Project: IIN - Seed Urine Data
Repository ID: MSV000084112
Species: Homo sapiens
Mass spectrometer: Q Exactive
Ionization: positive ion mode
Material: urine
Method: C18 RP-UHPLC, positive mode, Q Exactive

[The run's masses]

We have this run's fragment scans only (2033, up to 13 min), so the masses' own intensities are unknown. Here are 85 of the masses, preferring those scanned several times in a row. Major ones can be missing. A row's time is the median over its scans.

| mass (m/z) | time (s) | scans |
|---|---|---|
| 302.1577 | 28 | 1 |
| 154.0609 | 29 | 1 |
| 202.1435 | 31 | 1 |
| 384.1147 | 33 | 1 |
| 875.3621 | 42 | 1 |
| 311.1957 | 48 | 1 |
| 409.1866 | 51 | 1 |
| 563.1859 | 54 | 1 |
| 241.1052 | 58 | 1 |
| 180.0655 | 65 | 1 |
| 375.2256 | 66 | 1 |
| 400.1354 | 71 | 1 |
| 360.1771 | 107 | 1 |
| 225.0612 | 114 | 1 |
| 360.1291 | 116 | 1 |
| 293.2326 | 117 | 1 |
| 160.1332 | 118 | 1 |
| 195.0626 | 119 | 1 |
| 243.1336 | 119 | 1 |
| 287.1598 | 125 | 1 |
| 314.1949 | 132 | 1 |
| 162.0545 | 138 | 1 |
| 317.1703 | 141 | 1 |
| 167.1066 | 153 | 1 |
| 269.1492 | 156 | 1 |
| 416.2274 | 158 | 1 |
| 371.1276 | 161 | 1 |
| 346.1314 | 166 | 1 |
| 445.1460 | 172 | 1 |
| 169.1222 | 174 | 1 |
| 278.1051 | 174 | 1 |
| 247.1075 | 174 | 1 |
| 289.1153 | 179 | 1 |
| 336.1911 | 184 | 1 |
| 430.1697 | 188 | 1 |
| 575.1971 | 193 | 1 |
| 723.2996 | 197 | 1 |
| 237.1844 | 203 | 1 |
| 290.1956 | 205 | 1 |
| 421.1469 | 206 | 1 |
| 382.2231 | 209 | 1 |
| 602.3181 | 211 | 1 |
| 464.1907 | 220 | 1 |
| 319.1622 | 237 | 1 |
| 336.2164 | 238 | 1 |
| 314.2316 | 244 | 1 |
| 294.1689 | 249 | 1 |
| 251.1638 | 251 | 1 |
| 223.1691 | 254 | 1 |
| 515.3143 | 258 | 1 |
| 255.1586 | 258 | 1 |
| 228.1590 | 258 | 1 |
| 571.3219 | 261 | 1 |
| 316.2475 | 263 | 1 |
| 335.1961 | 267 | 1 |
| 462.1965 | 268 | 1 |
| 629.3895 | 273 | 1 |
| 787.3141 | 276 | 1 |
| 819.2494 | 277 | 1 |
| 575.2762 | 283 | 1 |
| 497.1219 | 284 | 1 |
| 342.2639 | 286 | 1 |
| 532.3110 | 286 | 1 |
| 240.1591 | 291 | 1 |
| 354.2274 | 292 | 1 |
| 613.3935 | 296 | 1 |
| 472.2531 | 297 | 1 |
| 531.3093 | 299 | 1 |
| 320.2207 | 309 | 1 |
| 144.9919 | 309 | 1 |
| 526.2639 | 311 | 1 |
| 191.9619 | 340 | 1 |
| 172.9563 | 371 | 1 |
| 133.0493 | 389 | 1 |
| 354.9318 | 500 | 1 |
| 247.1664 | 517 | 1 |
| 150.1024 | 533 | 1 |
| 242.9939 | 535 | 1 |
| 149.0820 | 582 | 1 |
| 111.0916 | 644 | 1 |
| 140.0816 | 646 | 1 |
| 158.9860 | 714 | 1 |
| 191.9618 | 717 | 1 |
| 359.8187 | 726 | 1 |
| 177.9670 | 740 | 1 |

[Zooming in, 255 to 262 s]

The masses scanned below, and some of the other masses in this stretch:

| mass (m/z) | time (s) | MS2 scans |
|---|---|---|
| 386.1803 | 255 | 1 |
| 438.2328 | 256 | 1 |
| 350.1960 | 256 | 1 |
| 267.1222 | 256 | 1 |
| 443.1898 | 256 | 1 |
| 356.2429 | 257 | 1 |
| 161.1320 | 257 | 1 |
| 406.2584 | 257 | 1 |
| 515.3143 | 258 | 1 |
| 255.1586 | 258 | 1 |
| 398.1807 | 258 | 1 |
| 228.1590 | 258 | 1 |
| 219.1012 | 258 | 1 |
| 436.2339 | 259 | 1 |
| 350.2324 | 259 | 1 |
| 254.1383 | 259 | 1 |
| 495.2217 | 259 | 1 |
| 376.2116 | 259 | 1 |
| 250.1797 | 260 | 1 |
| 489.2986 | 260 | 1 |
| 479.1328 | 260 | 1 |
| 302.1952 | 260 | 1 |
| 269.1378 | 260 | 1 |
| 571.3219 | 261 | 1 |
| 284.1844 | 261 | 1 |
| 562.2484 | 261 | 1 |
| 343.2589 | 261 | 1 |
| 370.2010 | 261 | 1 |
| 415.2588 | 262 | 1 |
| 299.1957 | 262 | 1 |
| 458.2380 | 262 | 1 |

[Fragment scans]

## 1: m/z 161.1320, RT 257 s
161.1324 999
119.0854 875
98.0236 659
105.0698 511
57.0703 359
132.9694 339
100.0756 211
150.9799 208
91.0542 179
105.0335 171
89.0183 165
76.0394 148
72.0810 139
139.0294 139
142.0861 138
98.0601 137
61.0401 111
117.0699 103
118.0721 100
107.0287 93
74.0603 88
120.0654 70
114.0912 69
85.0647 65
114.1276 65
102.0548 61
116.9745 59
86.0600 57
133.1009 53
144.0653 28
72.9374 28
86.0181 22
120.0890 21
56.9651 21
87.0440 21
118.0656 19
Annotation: Tentative composition C12H17+.

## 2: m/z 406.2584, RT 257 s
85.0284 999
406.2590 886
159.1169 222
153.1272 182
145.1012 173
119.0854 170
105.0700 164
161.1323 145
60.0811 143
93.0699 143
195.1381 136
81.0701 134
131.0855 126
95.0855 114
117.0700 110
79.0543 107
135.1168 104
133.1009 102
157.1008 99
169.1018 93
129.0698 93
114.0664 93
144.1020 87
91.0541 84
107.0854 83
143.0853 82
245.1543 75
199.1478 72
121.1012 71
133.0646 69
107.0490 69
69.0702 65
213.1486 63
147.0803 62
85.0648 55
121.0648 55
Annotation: Composition C23H36NO5+; not identified further.
Peak assignments: 60.0811 = C3H10N+; 69.0702 = C5H9+; 79.0543 = C6H7+; 81.0701 = C6H9+; 85.0284 = C4H5O2+; 85.0648 = C5H9O+; 91.0541 = C7H7+; 93.0699 = C7H9+; 95.0855 = C7H11+; 105.0700 = C8H9+; 107.0490 = C7H7O+; 107.0854 = C8H11+; 117.0700 = C9H9+; 119.0854 = C9H11+; 121.0648 = C8H9O+; 121.1012 = C9H13+; 129.0698 = C10H9+; 131.0855 = C10H11+; 133.0646 = C9H9O+; 133.1009 = C10H13+; 135.1168 = C10H15+; 143.0853 = C11H11+; 144.1020 = C7H14NO2+; 145.1012 = C11H13+; 147.0803 = C10H11O+; 153.1272 = C10H17O+; 157.1008 = C12H13+; 159.1169 = C12H15+; 161.1323 = C12H17+; 169.1018 = C13H13+; 195.1381 = C12H19O2+; 199.1478 = C15H19+; 213.1486 = C12H21O3+; 245.1543 = C16H21O2+; 406.2590 = precursor

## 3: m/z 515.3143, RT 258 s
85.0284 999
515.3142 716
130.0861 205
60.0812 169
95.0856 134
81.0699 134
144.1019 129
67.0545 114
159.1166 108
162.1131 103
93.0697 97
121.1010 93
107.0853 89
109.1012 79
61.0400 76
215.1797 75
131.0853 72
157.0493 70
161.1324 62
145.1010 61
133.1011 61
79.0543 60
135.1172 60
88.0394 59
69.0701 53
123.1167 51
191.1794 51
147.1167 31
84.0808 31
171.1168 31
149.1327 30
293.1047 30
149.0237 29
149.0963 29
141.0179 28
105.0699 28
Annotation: Ranked ion formulas (unconfirmed): C26H47N2O6S+ 0.72. Under C26H47N2O6S+: assigned product ions: 215.1797 C16H23+, 191.1794 C14H23+, 162.1131 C7H16NO3+, 161.1324 C12H17+, 159.1166 C12H15+, 157.0493 C7H9O4+, 145.1010 C11H13+, 144.1019 C7H14NO2+, 135.1172 C10H15+, 133.1011 C10H13+, 131.0853 C10H11+, 130.0861 C6H12NO2+, 123.1167 C9H15+, 121.1010 C9H13+, 109.1012 C8H13+, 107.0853 C8H11+, 95.0856 C7H11+, 93.0697 C7H9+, 88.0394 C3H6NO2+, 85.0284 C4H5O2+, 81.0699 C6H9+, 79.0543 C6H7+, 69.0701 C5H9+, 67.0545 C5H7+, 60.0812 C3H10N+.

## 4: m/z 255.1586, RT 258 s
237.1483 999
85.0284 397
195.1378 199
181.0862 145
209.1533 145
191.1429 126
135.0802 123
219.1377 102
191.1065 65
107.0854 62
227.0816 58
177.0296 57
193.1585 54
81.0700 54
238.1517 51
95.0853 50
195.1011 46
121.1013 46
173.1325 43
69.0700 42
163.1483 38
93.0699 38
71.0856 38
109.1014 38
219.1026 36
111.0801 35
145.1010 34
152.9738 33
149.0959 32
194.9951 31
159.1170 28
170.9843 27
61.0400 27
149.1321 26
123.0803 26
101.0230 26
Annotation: Likely formula C14H22O4 ([M+H]+, ion C14H23O4+).
Peak assignments: 69.0700 = C5H9+; 81.0700 = C6H9+; 85.0284 = C4H5O2+; 95.0853 = C7H11+; 107.0854 = C8H11+; 121.1013 = C9H13+; 135.0802 = C9H11O+; 173.1325 = C13H17+; 181.0862 = C10H13O3+ (loss of C4H10O); 191.1065 = C12H15O2+; 191.1429 = C13H19O+ (loss of CH2O2 + H2O); 193.1585 = C13H21O+ (loss of CH2O3); 195.1011 = C11H15O3+ (loss of C3H8O); 195.1378 = C12H19O2+ (loss of C2H4O2); 209.1533 = C13H21O2+ (loss of CH2O2); 219.1377 = C14H19O2+ (loss of 2 H2O); 237.1483 = C14H21O3+ (loss of H2O)

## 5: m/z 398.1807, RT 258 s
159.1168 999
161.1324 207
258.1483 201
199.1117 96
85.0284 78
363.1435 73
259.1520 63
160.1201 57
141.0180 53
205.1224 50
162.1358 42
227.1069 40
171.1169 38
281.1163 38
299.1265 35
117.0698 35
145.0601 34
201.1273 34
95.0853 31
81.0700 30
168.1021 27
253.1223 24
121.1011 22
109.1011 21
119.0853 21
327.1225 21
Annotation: Composition C19H28NO8+; not identified further. Class: Organooxygen compounds. This scan alone may not settle the call.
Peak assignments: 85.0284 = C4H5O2+; 141.0180 = C6H5O4+; 159.1168 = C12H15+; 161.1324 = C12H17+; 199.1117 = C14H15O+; 205.1224 = C13H17O2+; 258.1483 = C16H20NO2+; 363.1435 = C19H23O7+ (loss of H2O + NH3)

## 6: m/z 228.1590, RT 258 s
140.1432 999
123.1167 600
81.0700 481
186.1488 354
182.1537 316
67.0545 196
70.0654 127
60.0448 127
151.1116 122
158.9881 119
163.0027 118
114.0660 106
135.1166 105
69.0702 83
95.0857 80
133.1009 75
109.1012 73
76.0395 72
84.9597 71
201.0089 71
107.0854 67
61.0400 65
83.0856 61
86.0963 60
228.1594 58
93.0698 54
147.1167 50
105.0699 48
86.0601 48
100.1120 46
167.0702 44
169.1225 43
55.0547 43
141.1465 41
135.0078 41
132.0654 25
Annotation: Likely formula C12H21NO3 ([M+H]+, ion C12H22NO3+). Class: Carboxylic acids and derivatives.
Structure candidates for C12H21NO3 [M+H]+, most likely first: CCCCCC=CCC(NC(C)=O)C(=O)O (in silico), p=13%; none of these, p=87%
Peak assignments: 55.0547 = C4H7+; 60.0448 = C2H6NO+; 67.0545 = C5H7+; 69.0702 = C5H9+; 70.0654 = C4H8N+; 76.0395 = C2H6NO2+; 81.0700 = C6H9+; 83.0856 = C6H11+; 86.0601 = C4H8NO+; 86.0963 = C5H12N+; 93.0698 = C7H9+; 95.0857 = C7H11+; 100.1120 = C6H14N+; 105.0699 = C8H9+; 107.0854 = C8H11+; 109.1012 = C8H13+; 123.1167 = C9H15+; 133.1009 = C10H13+; 135.1166 = C10H15+ (loss of C2H7NO3); 140.1432 = C9H18N+ (loss of C3H4O3); 147.1167 = C11H15+; 151.1116 = C10H15O+ (loss of C2H7NO2); 169.1225 = C10H17O2+ (loss of C2H5NO); 182.1537 = C11H20NO+ (loss of CH2O2); 186.1488 = C10H20NO2+ (loss of C2H2O); 228.1594 = precursor

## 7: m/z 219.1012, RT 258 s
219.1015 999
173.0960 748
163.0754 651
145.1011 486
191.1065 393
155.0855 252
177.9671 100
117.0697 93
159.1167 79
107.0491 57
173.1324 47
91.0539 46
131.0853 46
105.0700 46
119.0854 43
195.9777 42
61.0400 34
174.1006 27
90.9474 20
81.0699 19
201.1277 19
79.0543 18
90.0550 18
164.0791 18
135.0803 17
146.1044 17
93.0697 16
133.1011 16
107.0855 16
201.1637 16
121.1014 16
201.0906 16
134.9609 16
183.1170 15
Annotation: Composition C13H15O3+; not identified further. Class: Phenylpropanoic acids.
Peak assignments: 91.0539 = C7H7+; 105.0700 = C8H9+; 107.0491 = C7H7O+; 117.0697 = C9H9+; 119.0854 = C9H11+; 131.0853 = C10H11+ (loss of C3H4O3); 145.1011 = C11H13+ (loss of C2H2O3); 155.0855 = C12H11+ (loss of CH2O2 + H2O); 163.0754 = C10H11O2+ (loss of C3H4O); 173.0960 = C12H13O+ (loss of CH2O2); 191.1065 = C12H15O2+ (loss of CO); 219.1015 = precursor

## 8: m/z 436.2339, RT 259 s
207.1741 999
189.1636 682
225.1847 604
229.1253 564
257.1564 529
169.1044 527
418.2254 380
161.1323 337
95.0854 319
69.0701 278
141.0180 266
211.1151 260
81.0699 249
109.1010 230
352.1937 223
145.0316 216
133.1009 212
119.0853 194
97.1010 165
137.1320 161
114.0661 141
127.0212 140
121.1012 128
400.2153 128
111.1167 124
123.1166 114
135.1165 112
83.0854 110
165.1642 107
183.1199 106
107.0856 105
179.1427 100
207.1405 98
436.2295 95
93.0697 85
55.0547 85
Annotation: Ranked ion formulas (unconfirmed): C20H38NO7S+ 0.15. Fragments with one fitting formula: 165.1642 C12H21+, 161.1323 C12H17+, 137.1320 C10H17+, 135.1165 C10H15+, 133.1009 C10H13+, 123.1166 C9H15+, 121.1012 C9H13+, 119.0853 C9H11+, 114.0661 C4H8N3O+, 111.1167 C8H15+, 109.1010 C8H13+, 107.0856 C8H11+, 97.1010 C7H13+, 95.0854 C7H11+, 93.0697 C7H9+, 83.0854 C6H11+, 81.0699 C6H9+, 69.0701 C5H9+, 55.0547 C4H7+.

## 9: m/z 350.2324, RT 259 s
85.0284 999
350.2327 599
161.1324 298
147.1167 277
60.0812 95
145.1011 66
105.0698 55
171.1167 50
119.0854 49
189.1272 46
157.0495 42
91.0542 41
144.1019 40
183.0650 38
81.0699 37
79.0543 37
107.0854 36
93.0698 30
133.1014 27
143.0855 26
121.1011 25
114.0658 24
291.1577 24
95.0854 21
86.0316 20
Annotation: Composition C20H32NO4+; not identified further.
Peak assignments: 60.0812 = C3H10N+; 85.0284 = C4H5O2+; 91.0542 = C7H7+; 105.0698 = C8H9+; 119.0854 = C9H11+; 145.1011 = C11H13+; 147.1167 = C11H15+; 157.0495 = C7H9O4+; 161.1324 = C12H17+; 171.1167 = C13H15+; 189.1272 = C13H17O+; 350.2327 = precursor

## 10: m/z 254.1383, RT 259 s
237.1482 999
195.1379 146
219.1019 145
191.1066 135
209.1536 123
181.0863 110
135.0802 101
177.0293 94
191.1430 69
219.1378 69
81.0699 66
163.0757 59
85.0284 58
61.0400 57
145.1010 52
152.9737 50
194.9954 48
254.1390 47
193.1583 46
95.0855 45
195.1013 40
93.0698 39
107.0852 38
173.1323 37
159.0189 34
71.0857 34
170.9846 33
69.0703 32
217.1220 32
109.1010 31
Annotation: Neutral losses: H2O + NH3 to 219.1019. Fragments with one fitting formula: 145.1010 C11H13+, 135.0802 C9H11O+, 85.0284 C4H5O2+, 81.0699 C6H9+.

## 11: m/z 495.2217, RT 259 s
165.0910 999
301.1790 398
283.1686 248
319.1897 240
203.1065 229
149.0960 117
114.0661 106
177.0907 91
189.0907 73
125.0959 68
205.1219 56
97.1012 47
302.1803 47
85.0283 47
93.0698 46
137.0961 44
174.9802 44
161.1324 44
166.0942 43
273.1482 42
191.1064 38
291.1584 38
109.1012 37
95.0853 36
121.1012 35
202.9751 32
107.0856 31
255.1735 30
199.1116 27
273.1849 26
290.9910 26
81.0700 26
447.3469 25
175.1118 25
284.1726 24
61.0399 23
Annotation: Composition C25H35O10+; not identified further.
Peak assignments: 85.0283 = C4H5O2+; 93.0698 = C7H9+; 97.1012 = C7H13+; 125.0959 = C8H13O+; 137.0961 = C9H13O+; 149.0960 = C10H13O+; 161.1324 = C12H17+; 165.0910 = C10H13O2+; 177.0907 = C11H13O2+; 189.0907 = C12H13O2+; 203.1065 = C13H15O2+; 205.1219 = C13H17O2+; 273.1482 = C17H21O3+; 283.1686 = C19H23O2+; 301.1790 = C19H25O3+; 319.1897 = C19H27O4+

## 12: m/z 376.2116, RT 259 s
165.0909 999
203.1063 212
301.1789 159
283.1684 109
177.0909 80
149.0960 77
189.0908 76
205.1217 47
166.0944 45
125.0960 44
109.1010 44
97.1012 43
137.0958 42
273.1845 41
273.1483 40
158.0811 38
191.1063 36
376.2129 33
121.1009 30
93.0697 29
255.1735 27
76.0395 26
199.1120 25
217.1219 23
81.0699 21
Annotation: Composition C21H30NO5+; not identified further.
Peak assignments: 97.1012 = C7H13+; 109.1010 = C8H13+; 125.0960 = C8H13O+; 137.0958 = C9H13O+; 149.0960 = C10H13O+; 165.0909 = C10H13O2+; 177.0909 = C11H13O2+; 189.0908 = C12H13O2+; 203.1063 = C13H15O2+; 205.1217 = C13H17O2+; 273.1483 = C17H21O3+; 273.1845 = C18H25O2+; 283.1684 = C19H23O2+ (loss of C2H7NO3); 301.1789 = C19H25O3+ (loss of C2H5NO2); 376.2129 = precursor

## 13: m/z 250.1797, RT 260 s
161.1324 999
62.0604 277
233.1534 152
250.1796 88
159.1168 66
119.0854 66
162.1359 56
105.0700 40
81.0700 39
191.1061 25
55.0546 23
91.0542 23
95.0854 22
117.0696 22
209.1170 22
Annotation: Likely formula C15H23NO2 ([M+H]+, ion C15H24NO2+).
Structure candidates for C15H23NO2 [M+H]+, most likely first: Mabuprofen, CC(C)Cc1ccc(C(C)C(=O)NCCO)cc1, p=42%; 2-aminoethyl 2-[4-(2-methylpropyl)phenyl]propanoate, CC(C)Cc1ccc(C(C)C(=O)OCCN)cc1, p=25%; none of these, p=33%
Peak assignments: 62.0604 = C2H8NO+; 119.0854 = C9H11+; 159.1168 = C12H15+ (loss of C3H9NO2); 161.1324 = C12H17+ (loss of C3H7NO2); 233.1534 = C15H21O2+ (loss of NH3); 250.1796 = precursor

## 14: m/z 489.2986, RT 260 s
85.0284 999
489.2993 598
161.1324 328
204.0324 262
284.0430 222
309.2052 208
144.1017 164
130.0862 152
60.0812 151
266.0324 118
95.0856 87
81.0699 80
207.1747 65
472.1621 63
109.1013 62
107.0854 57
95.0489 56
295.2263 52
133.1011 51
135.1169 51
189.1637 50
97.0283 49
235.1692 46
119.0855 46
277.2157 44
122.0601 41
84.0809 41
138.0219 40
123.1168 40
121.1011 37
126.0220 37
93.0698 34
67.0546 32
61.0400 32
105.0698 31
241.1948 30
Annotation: Ranked ion formulas (unconfirmed): C24H45N2O6S+ 0.21. Fragments with one fitting formula: 161.1324 C12H17+, 144.1017 C7H14NO2+, 135.1169 C10H15+, 133.1011 C10H13+, 130.0862 C6H12NO2+, 109.1013 C8H13+, 107.0854 C8H11+, 95.0856 C7H11+, 85.0284 C4H5O2+, 81.0699 C6H9+, 60.0812 C3H10N+. Commonly read as 85.0284 (the acylcarnitine marker), though other structures fit.

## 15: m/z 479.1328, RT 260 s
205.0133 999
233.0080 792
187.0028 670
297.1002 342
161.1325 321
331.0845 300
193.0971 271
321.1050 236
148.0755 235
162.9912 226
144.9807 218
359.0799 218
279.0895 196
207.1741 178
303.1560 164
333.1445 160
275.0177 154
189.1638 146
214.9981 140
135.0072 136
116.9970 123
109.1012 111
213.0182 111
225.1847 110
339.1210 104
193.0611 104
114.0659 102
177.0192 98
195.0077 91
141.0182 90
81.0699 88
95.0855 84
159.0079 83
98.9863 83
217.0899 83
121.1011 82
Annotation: Fragments with one fitting formula: 161.1325 C12H17+, 121.1011 C9H13+, 114.0659 C4H8N3O+, 109.1012 C8H13+, 95.0855 C7H11+, 81.0699 C6H9+.

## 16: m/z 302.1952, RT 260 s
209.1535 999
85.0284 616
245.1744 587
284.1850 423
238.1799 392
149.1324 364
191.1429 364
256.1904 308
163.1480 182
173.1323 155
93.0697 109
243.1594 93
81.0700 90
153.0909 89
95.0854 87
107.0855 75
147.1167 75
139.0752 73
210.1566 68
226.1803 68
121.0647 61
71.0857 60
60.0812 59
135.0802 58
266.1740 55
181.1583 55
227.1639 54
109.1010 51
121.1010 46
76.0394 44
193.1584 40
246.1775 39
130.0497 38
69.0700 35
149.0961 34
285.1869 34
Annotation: [M+H]+ of CAR 8:1;O, C15H27NO5 (rule-based lipid annotation).
Peak assignments: 60.0812 = C3H10N+; 71.0857 = C5H11+; 76.0394 = C2H6NO2+; 81.0700 = C6H9+; 85.0284 = C4H5O2+; 93.0697 = C7H9+; 95.0854 = C7H11+; 107.0855 = C8H11+; 109.1010 = C8H13+; 121.0647 = C8H9O+; 121.1010 = C9H13+; 135.0802 = C9H11O+; 139.0752 = C8H11O2+; 147.1167 = C11H15+; 149.1324 = C11H17+; 153.0909 = C9H13O2+; 163.1480 = C12H19+; 173.1323 = C13H17+; 181.1583 = C12H21O+; 191.1429 = C13H19O+; 193.1584 = C13H21O+; 209.1535 = C13H21O2+ (loss of C2H7NO3); 226.1803 = C13H24NO2+ (loss of C2H4O3); 227.1639 = C13H23O3+ (loss of C2H5NO2); 238.1799 = C14H24NO2+ (loss of CH2O2 + H2O); 243.1594 = C13H23O4+ (loss of C2H5NO); 245.1744 = C13H25O4+ (loss of C2H3NO); 256.1904 = C14H26NO3+ (loss of CH2O2); 266.1740 = C15H24NO3+ (loss of 2 H2O); 284.1850 = C15H26NO4+ (loss of H2O)

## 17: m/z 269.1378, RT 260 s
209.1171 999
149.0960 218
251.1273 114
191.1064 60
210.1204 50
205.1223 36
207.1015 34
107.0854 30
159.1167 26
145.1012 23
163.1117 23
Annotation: Composition C14H21O5+; not identified further.
Peak assignments: 149.0960 = C10H13O+; 191.1064 = C12H15O2+ (loss of C2H6O3); 209.1171 = C12H17O3+ (loss of C2H4O2); 251.1273 = C14H19O4+ (loss of H2O)

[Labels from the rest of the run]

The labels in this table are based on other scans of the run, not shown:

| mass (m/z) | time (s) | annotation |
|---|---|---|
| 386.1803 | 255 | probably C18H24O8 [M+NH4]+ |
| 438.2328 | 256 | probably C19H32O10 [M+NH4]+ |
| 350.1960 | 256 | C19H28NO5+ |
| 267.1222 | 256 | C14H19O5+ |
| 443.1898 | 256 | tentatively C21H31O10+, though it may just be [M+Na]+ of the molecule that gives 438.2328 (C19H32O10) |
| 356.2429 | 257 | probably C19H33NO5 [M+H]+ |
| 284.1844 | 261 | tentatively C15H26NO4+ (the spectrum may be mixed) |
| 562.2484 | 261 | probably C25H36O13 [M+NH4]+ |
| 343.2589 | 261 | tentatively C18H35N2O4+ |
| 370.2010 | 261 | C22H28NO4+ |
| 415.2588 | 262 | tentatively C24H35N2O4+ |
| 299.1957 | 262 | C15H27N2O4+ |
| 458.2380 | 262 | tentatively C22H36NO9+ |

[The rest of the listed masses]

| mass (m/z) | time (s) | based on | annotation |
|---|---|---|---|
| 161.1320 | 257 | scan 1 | tentatively C12H17+ |
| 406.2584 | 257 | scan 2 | C23H36NO5+ |
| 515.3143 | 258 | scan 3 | no label |
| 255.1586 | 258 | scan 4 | probably C14H22O4 [M+H]+ |
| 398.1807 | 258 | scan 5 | probably C19H28NO8+ |
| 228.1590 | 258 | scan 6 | probably C12H21NO3 [M+H]+ |
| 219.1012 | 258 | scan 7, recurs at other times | C13H15O3+ (perhaps background, or a peak's tail) |
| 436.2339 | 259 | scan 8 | no label |
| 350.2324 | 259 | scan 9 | C20H32NO4+ |
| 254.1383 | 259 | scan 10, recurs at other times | no label (perhaps background, or a peak's tail) |
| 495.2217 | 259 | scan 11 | C25H35O10+ |
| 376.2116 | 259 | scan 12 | C21H30NO5+ |
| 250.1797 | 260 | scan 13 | probably C15H23NO2 [M+H]+ |
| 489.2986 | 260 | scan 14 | no label |
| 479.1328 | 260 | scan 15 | no label |
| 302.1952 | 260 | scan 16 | CAR 8:1;O, C15H27NO5 [M+H]+ |
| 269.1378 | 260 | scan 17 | C14H21O5+ |
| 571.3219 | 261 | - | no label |